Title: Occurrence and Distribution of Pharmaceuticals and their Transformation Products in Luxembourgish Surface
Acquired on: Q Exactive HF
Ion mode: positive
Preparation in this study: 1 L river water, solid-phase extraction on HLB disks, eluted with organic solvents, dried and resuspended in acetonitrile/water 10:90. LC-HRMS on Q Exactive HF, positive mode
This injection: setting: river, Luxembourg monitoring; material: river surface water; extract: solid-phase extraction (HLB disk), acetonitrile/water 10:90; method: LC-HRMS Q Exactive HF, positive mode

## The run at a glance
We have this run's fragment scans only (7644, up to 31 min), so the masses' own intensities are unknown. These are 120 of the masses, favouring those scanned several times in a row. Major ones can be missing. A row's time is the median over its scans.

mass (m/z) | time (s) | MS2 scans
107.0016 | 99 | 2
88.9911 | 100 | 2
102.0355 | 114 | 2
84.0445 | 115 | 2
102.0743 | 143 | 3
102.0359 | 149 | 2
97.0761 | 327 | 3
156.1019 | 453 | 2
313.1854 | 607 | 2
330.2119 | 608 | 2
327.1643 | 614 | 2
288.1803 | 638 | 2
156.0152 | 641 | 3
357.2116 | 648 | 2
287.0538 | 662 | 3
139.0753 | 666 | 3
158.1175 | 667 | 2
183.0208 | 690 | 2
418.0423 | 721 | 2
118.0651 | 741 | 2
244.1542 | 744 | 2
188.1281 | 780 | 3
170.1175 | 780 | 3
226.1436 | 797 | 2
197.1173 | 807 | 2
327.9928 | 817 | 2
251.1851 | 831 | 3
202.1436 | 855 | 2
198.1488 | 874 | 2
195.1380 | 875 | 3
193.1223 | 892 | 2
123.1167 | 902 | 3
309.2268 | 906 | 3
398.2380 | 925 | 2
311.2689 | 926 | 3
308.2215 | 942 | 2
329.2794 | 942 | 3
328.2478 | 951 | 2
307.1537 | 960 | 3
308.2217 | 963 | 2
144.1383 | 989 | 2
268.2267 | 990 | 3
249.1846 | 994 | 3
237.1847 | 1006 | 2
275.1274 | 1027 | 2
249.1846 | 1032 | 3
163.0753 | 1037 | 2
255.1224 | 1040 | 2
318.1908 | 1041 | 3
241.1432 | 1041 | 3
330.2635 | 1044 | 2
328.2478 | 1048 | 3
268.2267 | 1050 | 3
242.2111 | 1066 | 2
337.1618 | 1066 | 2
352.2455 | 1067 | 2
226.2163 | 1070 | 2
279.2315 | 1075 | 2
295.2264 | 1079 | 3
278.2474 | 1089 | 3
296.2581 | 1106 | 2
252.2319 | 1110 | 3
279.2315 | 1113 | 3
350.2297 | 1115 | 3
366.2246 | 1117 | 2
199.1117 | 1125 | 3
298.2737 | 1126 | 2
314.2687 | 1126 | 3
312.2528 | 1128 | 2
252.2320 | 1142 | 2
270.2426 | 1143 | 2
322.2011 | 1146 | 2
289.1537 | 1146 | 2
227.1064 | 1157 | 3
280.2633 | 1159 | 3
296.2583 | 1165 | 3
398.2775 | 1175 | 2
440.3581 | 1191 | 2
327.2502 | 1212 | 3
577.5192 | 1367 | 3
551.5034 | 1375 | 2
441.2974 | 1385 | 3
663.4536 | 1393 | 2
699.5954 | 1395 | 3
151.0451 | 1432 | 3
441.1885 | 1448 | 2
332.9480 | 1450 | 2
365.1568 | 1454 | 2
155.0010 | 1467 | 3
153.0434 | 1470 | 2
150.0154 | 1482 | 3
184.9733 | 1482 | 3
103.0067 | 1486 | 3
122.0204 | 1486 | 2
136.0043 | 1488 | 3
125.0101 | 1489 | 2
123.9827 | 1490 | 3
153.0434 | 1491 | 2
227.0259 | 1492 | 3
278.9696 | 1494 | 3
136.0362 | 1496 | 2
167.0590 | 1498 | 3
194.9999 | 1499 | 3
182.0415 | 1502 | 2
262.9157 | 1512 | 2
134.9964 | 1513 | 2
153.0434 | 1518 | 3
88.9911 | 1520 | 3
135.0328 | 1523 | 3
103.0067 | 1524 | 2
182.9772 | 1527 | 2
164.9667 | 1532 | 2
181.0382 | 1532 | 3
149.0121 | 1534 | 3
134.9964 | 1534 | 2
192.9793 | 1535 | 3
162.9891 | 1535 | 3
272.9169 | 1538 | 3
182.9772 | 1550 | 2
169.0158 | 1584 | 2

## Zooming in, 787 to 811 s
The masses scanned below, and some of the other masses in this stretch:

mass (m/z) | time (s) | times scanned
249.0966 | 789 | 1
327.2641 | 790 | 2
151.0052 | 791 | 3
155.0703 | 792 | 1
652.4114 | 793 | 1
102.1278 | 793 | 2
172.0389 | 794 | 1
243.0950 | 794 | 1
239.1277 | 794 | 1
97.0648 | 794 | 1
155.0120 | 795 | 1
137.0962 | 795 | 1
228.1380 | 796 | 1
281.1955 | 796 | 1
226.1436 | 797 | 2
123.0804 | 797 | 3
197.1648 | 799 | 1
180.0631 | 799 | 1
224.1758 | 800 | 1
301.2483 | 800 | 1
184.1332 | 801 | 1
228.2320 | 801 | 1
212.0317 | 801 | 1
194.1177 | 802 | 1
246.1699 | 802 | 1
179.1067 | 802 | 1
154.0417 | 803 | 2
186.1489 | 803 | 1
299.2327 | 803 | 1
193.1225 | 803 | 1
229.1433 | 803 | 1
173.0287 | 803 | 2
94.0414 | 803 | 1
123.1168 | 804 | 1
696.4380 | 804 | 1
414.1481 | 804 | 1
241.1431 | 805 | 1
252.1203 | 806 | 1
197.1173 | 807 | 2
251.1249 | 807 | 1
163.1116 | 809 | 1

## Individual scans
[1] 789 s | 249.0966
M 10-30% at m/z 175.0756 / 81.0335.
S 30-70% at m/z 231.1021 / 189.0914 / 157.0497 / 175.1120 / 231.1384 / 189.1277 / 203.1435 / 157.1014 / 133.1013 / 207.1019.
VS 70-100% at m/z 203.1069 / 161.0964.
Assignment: Best ion formula, uncertain: C10H17O7+. Another ion of the same compound would help confirm this. Some main peaks are unassigned, so the spectrum may be mixed.

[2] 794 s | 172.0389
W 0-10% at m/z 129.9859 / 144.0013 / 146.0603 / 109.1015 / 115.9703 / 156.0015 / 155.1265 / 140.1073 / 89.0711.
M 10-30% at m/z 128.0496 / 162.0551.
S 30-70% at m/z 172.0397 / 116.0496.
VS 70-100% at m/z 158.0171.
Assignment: Best ion formula, uncertain: C10H6NO2+. This spectrum alone may not be enough to confirm it.

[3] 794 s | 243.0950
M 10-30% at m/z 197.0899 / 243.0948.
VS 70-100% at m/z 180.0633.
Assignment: Tentatively N(6)-trifluoroacetyl-lysine, NC(CCCCNC(=O)C(F)(F)F)C(=O)O (C8H13F3N2O3, [M+H]+). Estimated probability 0.64. Likely class: Carboxylic acids and derivatives.
Peak assignments: 243.0948 = C8H14F3N2O3+ precursor; 197.0899 = C7H12F3N2O+ (CH2O2 lost); 180.0633 = C7H9F3NO+ (CH5NO2 lost)
Structure candidates for C8H13F3N2O3 [M+H]+, most likely first: N(6)-trifluoroacetyl-lysine, NC(CCCCNC(=O)C(F)(F)F)C(=O)O (64%); something else (36%)

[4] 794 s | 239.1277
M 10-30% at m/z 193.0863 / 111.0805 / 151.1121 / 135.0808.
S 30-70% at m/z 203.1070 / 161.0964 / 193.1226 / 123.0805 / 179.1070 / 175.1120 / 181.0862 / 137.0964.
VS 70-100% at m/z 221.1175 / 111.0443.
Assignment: Ion C13H19O4+, likely [M+H]+ of C13H18O4; structure open. Estimated probability 0.86.
Peak assignments: 221.1175 = C13H17O3+ (H2O lost); 203.1070 = C13H15O2+ (2 H2O lost); 193.1226 = C12H17O2+ (CH2O2 lost); 193.0863 = C11H13O3+ (C2H6O lost); 181.0862 = C10H13O3+ (C3H6O lost); 179.1070 = C11H15O2+ (C2H4O2 lost); 175.1120 = C12H15O+ (CH2O2 + H2O lost); 161.0964 = C11H13O+ (C2H6O3 lost); 151.1121 = C10H15O+ (C3H4O3 lost); 137.0964 = C9H13O+ (C4H6O3 lost); 135.0808 = C9H11O+ (C4H8O3 lost); 123.0805 = C8H11O+ (C5H8O3 lost); 111.0805 = C7H11O+ (C6H8O3 lost); 111.0443 = C6H7O2+ (C7H12O2 lost)

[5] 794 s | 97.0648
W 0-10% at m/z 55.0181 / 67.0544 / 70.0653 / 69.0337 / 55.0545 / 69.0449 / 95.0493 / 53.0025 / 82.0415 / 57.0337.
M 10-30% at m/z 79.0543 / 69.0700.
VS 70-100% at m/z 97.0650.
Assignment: Losses from the precursor: H2O to 79.0543, CO to 69.0700, CH2O to 67.0544, C3H6 to 55.0181. Small ions: 95.0493 C6H7O+, 79.0543 C6H7+, 69.0700 C5H9+, 69.0449 C3H5N2+, 69.0337 C4H5O+, 67.0544 C5H7+, 55.0545 C4H7+, 55.0181 C3H3O+. No confident formula. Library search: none.

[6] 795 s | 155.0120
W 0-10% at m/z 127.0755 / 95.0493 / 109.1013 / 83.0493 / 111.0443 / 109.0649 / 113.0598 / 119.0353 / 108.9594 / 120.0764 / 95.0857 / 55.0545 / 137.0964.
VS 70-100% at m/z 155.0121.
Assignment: Best ion formula, uncertain: C5H4ClN4+.

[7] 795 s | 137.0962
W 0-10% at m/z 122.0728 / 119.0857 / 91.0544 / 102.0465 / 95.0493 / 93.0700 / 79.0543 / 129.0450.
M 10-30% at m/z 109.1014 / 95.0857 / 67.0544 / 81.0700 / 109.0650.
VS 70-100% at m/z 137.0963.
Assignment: Composition C9H13O+; not identified further. Estimated probability 1.00.
Peak assignments: 137.0963 = C9H13O+ precursor; 122.0728 = C8H10O+•; 119.0857 = C9H11+ (H2O lost); 109.1014 = C8H13+ (CO lost); 109.0650 = C7H9O+ (C2H4 lost); 95.0857 = C7H11+ (C2H2O lost); 95.0493 = C6H7O+ (C3H6 lost); 93.0700 = C7H9+ (C2H4O lost); 91.0544 = C7H7+ (C2H6O lost); 81.0700 = C6H9+ (C3H4O lost); 79.0543 = C6H7+ (C3H6O lost); 67.0544 = C5H7+ (C4H6O lost)

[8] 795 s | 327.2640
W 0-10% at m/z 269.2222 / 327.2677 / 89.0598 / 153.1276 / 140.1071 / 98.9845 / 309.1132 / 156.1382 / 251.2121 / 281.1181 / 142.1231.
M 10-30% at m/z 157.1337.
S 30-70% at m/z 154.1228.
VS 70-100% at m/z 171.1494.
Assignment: Composition C18H35N2O3+; not identified further. Estimated probability 0.93.
Peak assignments: 327.2677 = C18H35N2O3+ precursor; 269.2222 = C15H29N2O2+ (C3H6O lost); 171.1494 = C9H19N2O+ (C9H16O2 lost); 157.1337 = C8H17N2O+ (C10H18O2 lost); 154.1228 = C9H16NO+ (C9H19NO2 lost); 153.1276 = C10H17O+ (C8H18N2O2 lost); 140.1071 = C8H14NO+ (C10H21NO2 lost)

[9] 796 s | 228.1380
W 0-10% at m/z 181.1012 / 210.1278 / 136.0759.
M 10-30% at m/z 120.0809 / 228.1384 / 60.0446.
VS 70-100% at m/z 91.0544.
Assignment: Ion C15H18NO+, likely [M+H]+ of C15H17NO; structure open. Estimated probability 0.97.
Peak assignments: 228.1384 = C15H18NO+ precursor; 181.1012 = C14H13+ (CH5NO lost); 120.0809 = C8H10N+ (C7H8O lost); 91.0544 = C7H7+ (C8H11NO lost); 60.0446 = C2H6NO+ (C13H12 lost)

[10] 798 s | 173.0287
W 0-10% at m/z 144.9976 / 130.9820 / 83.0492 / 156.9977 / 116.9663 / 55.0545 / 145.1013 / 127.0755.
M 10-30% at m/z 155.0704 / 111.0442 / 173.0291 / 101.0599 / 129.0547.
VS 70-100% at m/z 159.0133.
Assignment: Small ions: 111.0442 C6H7O2+, 101.0599 C5H9O2+, 83.0492 C5H7O+. No confident formula. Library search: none.

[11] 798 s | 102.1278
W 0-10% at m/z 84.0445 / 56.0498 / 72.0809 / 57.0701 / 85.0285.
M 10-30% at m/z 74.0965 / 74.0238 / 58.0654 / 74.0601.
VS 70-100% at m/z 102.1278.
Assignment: Ion C6H16N+, likely [M+H]+ of C6H15N; structure open.

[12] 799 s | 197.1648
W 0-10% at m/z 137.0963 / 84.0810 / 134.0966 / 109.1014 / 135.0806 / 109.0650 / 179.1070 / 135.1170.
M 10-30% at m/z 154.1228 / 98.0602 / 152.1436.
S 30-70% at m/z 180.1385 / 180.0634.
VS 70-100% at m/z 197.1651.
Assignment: Best ion formula, uncertain: C11H21N2O+. Estimated probability 0.65.
Peak assignments: 197.1651 = C11H21N2O+ precursor; 180.1385 = C11H18NO+ (NH3 lost); 154.1228 = C9H16NO+ (C2H5N lost); 152.1436 = C10H18N+ (CH3NO lost); 137.0963 = C9H13O+ (C2H8N2 lost); 135.1170 = C10H15+ (CH6N2O lost); 134.0966 = C9H12N+; 109.1014 = C8H13+ (C3H8N2O lost); 109.0650 = C7H9O+ (C4H12N2 lost); 98.0602 = C5H8NO+ (C6H13N lost); 84.0810 = C5H10N+ (C6H11NO lost)

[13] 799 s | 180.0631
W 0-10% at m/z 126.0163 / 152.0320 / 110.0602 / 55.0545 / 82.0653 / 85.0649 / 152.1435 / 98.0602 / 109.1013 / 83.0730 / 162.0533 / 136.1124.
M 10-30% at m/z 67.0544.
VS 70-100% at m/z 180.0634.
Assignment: Best ion formula, uncertain: C7H9F3NO+. Estimated probability 0.54.
Peak assignments: 180.0634 = C7H9F3NO+ precursor; 162.0533 = C7H7F3N+ (H2O lost); 152.0320 = C5H5F3NO+ (C2H4 lost); 126.0163 = C3H3F3NO+ (C4H6 lost); 110.0602 = C6H8NO+ (CHF3 lost); 98.0602 = C5H8NO+ (C2HF3 lost); 85.0649 = C5H9O+ (C2F3N lost); 82.0653 = C5H8N+ (C2HF3O lost); 67.0544 = C5H7+ (C2H2F3NO lost); 55.0545 = C4H7+ (C3H2F3NO lost)
Structure candidates for C7H8F3NO [M+H]+, most likely first: O=C(N1C=CCCC1)C(F)(F)F (in silico) (13%); something else (87%)

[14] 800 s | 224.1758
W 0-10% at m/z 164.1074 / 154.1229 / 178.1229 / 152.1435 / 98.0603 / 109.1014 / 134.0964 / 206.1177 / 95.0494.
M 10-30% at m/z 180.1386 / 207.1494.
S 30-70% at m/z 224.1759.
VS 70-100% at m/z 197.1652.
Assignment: Ion C12H22N3O+, likely [M+H]+ of C12H21N3O; structure open. Estimated probability 0.83.
Peak assignments: 224.1759 = C12H22N3O+ precursor; 207.1494 = C12H19N2O+ (NH3 lost); 197.1652 = C11H21N2O+ (HCN lost); 180.1386 = C11H18NO+ (CH4N2 lost); 164.1074 = C10H14NO+ (C2H8N2 lost); 154.1229 = C9H16NO+ (C3H6N2 lost)

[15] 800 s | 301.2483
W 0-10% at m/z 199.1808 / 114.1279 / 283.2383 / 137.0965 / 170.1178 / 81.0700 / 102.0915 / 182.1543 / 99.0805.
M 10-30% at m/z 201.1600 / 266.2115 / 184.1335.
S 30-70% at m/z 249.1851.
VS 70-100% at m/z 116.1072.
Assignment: Best ion formula, uncertain: C16H33N2O3+. Estimated probability 0.63.
Peak assignments: 283.2383 = C16H31N2O2+ (H2O lost); 266.2115 = C16H28NO2+ (H2O + NH3 lost); 201.1600 = C10H21N2O2+ (C6H12O lost); 199.1808 = C11H23N2O+ (C5H10O2 lost); 184.1335 = C10H18NO2+ (C6H15NO lost); 170.1178 = C9H16NO2+ (C7H17NO lost); 137.0965 = C9H13O+; 116.1072 = C6H14NO+ (C10H19NO2 lost); 114.1279 = C7H16N+ (C9H17NO3 lost); 102.0915 = C5H12NO+ (C11H21NO2 lost); 81.0700 = C6H9+

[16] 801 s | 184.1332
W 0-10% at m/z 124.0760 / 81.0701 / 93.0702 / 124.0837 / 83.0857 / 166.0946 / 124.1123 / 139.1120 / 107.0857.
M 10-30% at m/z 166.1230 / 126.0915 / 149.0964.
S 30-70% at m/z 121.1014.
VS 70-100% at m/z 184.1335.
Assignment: Composition C10H18NO2+; not identified further. Estimated probability 0.98.
Peak assignments: 184.1335 = C10H18NO2+ precursor; 166.1230 = C10H16NO+ (H2O lost); 149.0964 = C10H13O+ (H2O + NH3 lost); 139.1120 = C9H15O+ (CH3NO lost); 126.0915 = C7H12NO+ (C3H6O lost); 124.1123 = C8H14N+ (C2H4O2 lost); 124.0760 = C7H10NO+ (C3H8O lost); 121.1014 = C9H13+ (CH5NO2 lost); 107.0857 = C8H11+ (C2H7NO2 lost); 93.0702 = C7H9+ (C3H9NO2 lost); 83.0857 = C6H11+ (C4H7NO2 lost); 81.0701 = C6H9+ (C4H9NO2 lost)

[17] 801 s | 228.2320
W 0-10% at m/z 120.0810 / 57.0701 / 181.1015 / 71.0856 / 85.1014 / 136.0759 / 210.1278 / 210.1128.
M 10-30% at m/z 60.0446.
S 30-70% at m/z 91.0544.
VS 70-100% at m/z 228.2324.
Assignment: Best ion formula, uncertain: C14H30NO+.

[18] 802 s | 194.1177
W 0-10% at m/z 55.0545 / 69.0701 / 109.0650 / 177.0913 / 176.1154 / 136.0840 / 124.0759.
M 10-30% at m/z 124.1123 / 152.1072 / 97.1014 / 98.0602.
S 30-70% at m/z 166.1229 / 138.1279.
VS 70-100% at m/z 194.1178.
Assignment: Composition C11H16NO2+; not identified further. Estimated probability 0.92.
Peak assignments: 194.1178 = C11H16NO2+ precursor; 177.0913 = C11H13O2+ (NH3 lost); 166.1229 = C10H16NO+ (CO lost); 152.1072 = C9H14NO+ (C2H2O lost); 138.1279 = C9H16N+ (C2O2 lost); 124.1123 = C8H14N+ (C3H2O2 lost); 124.0759 = C7H10NO+ (C4H6O lost); 109.0650 = C7H9O+ (C4H7NO lost); 98.0602 = C5H8NO+ (C6H8O lost); 97.1014 = C7H13+ (C4H3NO2 lost); 69.0701 = C5H9+ (C6H7NO2 lost); 55.0545 = C4H7+ (C7H9NO2 lost)

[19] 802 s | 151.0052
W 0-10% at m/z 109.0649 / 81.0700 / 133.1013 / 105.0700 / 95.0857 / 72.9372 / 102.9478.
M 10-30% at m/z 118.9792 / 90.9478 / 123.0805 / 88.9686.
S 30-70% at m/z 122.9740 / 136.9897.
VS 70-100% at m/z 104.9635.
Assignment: Reads as inorganic or metal-containing ion. Estimated probability 0.80.

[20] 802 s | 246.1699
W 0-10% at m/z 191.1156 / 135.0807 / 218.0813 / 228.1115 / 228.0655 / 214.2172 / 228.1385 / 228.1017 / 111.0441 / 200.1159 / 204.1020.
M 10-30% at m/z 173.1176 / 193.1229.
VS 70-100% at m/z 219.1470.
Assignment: Small ions: 173.1176 C9H17O3+. Tentative formulas, best first: C12H24NO4+ 0.30. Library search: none.

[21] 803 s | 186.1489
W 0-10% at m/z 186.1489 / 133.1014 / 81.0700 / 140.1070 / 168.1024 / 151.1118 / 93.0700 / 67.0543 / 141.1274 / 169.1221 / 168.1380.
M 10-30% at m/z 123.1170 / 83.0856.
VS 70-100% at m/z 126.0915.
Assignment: Composition C10H20NO2+; not identified further. Estimated probability 1.00.
Peak assignments: 186.1489 = C10H20NO2+ precursor; 140.1070 = C8H14NO+ (C2H6O lost); 133.1014 = C10H13+ (2 H2O + NH3 lost); 126.0915 = C7H12NO+ (C3H8O lost); 123.1170 = C9H15+ (CH5NO2 lost); 83.0856 = C6H11+ (C4H9NO2 lost); 81.0700 = C6H9+ (C4H11NO2 lost)

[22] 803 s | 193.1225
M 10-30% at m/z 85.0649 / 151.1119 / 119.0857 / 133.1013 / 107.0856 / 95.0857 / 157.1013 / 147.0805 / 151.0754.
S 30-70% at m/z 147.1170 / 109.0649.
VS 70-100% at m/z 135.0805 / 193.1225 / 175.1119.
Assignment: Composition C12H17O2+; not identified further. Estimated probability 1.00.
Peak assignments: 193.1225 = C12H17O2+ precursor; 175.1119 = C12H15O+ (H2O lost); 157.1013 = C12H13+ (2 H2O lost); 151.1119 = C10H15O+ (C2H2O lost); 151.0754 = C9H11O2+ (C3H6 lost); 147.1170 = C11H15+ (CH2O2 lost); 147.0805 = C10H11O+ (C2H6O lost); 135.0805 = C9H11O+ (C3H6O lost); 133.1013 = C10H13+ (C2H4O2 lost); 119.0857 = C9H11+ (C3H6O2 lost); 109.0649 = C7H9O+ (C5H8O lost); 107.0856 = C8H11+ (C4H6O2 lost); 95.0857 = C7H11+ (C5H6O2 lost); 85.0649 = C5H9O+ (C7H8O lost)

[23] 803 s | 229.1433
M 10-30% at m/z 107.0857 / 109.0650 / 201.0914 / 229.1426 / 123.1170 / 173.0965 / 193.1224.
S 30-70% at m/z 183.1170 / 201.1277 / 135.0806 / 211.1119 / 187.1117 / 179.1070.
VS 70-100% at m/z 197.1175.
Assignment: Ion C12H21O4+, likely [M+H]+ of C12H20O4; structure open. Estimated probability 0.91.
Peak assignments: 229.1426 = C12H21O4+ precursor; 197.1175 = C11H17O3+ (CH4O lost); 193.1224 = C12H17O2+ (2 H2O lost); 179.1070 = C11H15O2+; 135.0806 = C9H11O+; 123.1170 = C9H15+ (C3H6O4 lost); 109.0650 = C7H9O+ (C5H12O3 lost); 107.0857 = C8H11+ (C4H10O4 lost)

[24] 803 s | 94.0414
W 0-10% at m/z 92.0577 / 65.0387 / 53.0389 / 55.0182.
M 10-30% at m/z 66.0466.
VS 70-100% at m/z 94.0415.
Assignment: Losses from the precursor: CO to 66.0466. Small ions: 65.0387 C5H5+, 53.0389 C4H5+. No confident formula. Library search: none.

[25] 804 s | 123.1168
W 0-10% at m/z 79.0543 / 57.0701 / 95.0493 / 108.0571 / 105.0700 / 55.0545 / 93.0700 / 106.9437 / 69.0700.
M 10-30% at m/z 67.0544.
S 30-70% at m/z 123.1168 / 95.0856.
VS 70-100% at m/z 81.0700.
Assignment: Composition C9H15+; not identified further. Estimated probability 1.00.
Peak assignments: 123.1168 = C9H15+ precursor; 95.0856 = C7H11+ (C2H4 lost); 93.0700 = C7H9+ (C2H6 lost); 81.0700 = C6H9+ (C3H6 lost); 79.0543 = C6H7+ (C3H8 lost); 67.0544 = C5H7+ (C4H8 lost); 57.0701 = C4H9+ (C5H6 lost); 55.0545 = C4H7+ (C5H8 lost)

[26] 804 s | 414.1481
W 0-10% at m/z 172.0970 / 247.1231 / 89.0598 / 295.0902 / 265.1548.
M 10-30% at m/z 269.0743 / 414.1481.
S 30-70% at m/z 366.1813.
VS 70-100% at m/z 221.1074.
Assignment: Ion C21H24N3O4S+, likely [M+H]+ of C21H23N3O4S; structure open. Estimated probability 0.98. Likely class: Benzothiazepines.
Peak assignments: 414.1481 = C21H24N3O4S+ precursor; 366.1813 = C21H24N3O3+ (OS lost); 269.0743 = C15H13N2OS+ (C6H11NO3 lost); 247.1231 = C17H15N2+ (C4H9NO4S lost); 221.1074 = C15H13N2+ (C6H11NO4S lost); 172.0970 = C8H14NO3+
Structure candidates for C21H23N3O4S [M+H]+, most likely first: O=C(O)COCCN1CCN(C2=Nc3ccccc3S(=O)c3ccccc32)CC1 (in silico) (20%); something else (80%)

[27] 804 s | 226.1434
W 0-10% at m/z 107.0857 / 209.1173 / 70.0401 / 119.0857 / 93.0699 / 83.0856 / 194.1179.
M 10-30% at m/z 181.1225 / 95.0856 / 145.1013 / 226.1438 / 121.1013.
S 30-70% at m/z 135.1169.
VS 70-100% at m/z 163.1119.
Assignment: Composition C12H20NO3+; not identified further. Estimated probability 1.00.
Peak assignments: 226.1438 = C12H20NO3+ precursor; 209.1173 = C12H17O3+ (NH3 lost); 194.1179 = C11H16NO2+ (CH4O lost); 181.1225 = C11H17O2+ (CH3NO lost); 163.1119 = C11H15O+ (CH5NO2 lost); 145.1013 = C11H13+; 135.1169 = C10H15+ (C2H5NO3 lost); 121.1013 = C9H13+ (C3H7NO3 lost); 119.0857 = C9H11+ (C3H9NO3 lost); 107.0857 = C8H11+ (C4H9NO3 lost); 95.0856 = C7H11+ (C5H9NO3 lost); 93.0699 = C7H9+ (C5H11NO3 lost); 83.0856 = C6H11+ (C6H9NO3 lost)

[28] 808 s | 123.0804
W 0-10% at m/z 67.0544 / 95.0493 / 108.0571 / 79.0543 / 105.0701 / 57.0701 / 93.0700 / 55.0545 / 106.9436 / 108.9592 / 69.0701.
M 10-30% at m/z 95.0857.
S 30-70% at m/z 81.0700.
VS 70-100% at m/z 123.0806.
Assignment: Composition C8H11O+; not identified further. Estimated probability 1.00. Likely class: Phenols.
Peak assignments: 123.0806 = C8H11O+ precursor; 105.0701 = C8H9+ (H2O lost); 95.0857 = C7H11+ (CO lost); 95.0493 = C6H7O+ (C2H4 lost); 93.0700 = C7H9+ (CH2O lost); 81.0700 = C6H9+ (C2H2O lost); 79.0543 = C6H7+ (C2H4O lost); 67.0544 = C5H7+ (C3H4O lost); 57.0701 = C4H9+ (C4H2O lost); 55.0545 = C4H7+ (C4H4O lost)

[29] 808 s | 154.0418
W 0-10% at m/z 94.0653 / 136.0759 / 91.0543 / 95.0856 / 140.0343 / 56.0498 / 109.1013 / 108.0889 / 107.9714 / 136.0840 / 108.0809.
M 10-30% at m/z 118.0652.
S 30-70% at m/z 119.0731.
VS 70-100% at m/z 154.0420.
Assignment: Composition C8H9ClN+; not identified further. Estimated probability 0.99.
Peak assignments: 154.0420 = C8H9ClN+ precursor; 119.0731 = C8H9N+•; 118.0652 = C8H8N+ (HCl lost); 94.0653 = C6H8N+ (C2HCl lost); 91.0543 = C7H7+ (CH2ClN lost)
Structure candidates for C8H8ClN [M+H]+, most likely first: 5-chloro-2,3-dihydro-1H-indole, Clc1ccc2c(c1)CCN2 (12%); 4-chloro-2,3-dihydro-1H-indole, Clc1cccc2c1CCN2 (8%); 7-chloro-2,3-dihydro-1H-indole, Clc1cccc2c1NCC2 (7%); 6-chloro-2,3-dihydro-1H-indole, Clc1ccc2c(c1)NCC2 (3%); something else (70%)

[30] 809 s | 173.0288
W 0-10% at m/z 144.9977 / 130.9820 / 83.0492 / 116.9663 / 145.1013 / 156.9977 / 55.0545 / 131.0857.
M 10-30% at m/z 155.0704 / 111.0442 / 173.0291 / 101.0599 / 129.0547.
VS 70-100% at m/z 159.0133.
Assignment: Small ions: 111.0442 C6H7O2+, 101.0599 C5H9O2+, 83.0492 C5H7O+. No confident formula. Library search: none.

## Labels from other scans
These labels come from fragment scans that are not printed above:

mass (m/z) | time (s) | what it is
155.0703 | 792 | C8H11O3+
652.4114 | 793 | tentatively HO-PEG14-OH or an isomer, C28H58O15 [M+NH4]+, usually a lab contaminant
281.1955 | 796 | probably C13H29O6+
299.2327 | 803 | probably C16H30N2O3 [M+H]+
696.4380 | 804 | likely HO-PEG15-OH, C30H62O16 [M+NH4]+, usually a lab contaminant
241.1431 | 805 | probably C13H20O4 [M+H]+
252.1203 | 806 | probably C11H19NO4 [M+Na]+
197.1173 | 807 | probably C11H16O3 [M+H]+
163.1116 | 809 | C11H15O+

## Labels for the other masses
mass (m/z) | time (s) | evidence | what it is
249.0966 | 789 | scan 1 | tentatively C10H17O7+ (the spectrum may be mixed)
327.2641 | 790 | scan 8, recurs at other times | C18H35N2O3+ (perhaps background, or a peak's tail)
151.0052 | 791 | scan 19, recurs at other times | probably an inorganic or metal-containing ion (perhaps background, or a peak's tail)
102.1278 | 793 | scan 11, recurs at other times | probably C6H15N [M+H]+ (perhaps background, or a peak's tail)
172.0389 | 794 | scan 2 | tentatively C10H6NO2+
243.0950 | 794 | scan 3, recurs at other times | tentatively N(6)-trifluoroacetyl-lysine, C8H13F3N2O3 [M+H]+ (perhaps background, or a peak's tail)
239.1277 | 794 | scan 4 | probably C13H18O4 [M+H]+
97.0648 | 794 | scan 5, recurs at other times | unassigned (perhaps background, or a peak's tail)
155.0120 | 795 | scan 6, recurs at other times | tentatively C5H4ClN4+ (perhaps background, or a peak's tail)
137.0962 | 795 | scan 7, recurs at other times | C9H13O+ (perhaps background, or a peak's tail)
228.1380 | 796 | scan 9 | probably C15H17NO [M+H]+
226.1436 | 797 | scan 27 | C12H20NO3+
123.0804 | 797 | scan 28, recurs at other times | C8H11O+ (perhaps background, or a peak's tail)
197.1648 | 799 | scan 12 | tentatively C11H21N2O+
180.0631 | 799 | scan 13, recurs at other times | tentatively C7H9F3NO+ (perhaps background, or a peak's tail)
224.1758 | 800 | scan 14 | probably C12H21N3O [M+H]+
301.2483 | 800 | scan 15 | tentatively C16H33N2O3+
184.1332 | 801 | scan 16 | C10H18NO2+
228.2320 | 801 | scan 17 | tentatively C14H30NO+
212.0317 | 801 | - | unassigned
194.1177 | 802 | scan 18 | C11H16NO2+
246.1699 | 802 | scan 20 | unassigned
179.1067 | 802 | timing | probably [M+H-H2O]+ of the molecule that gives 197.1173 (C11H16O3)
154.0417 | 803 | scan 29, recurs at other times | C8H9ClN+ (perhaps background, or a peak's tail)
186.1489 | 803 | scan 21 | C10H20NO2+
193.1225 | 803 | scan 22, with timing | probably [M+H-2H2O]+ of the molecule that gives 229.1433 (C12H20O4)
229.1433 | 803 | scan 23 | probably C12H20O4 [M+H]+
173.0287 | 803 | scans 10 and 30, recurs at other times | unassigned (perhaps background, or a peak's tail)
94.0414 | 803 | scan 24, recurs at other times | unassigned (perhaps background, or a peak's tail)
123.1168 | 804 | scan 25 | C9H15+
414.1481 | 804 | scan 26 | probably C21H23N3O4S [M+H]+
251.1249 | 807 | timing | probably [M+Na]+ of the molecule that gives 229.1433 (C12H20O4)

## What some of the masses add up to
- At 803 s, 3 masses probably come from one molecule, C12H20O4: 229.1433 [M+H]+, 251.1249 [M+Na]+ and 193.1225 [M+H-2H2O]+.
- At 807 s, 2 masses probably come from one molecule, C11H16O3: 197.1173 [M+H]+ and 179.1067 [M+H-H2O]+.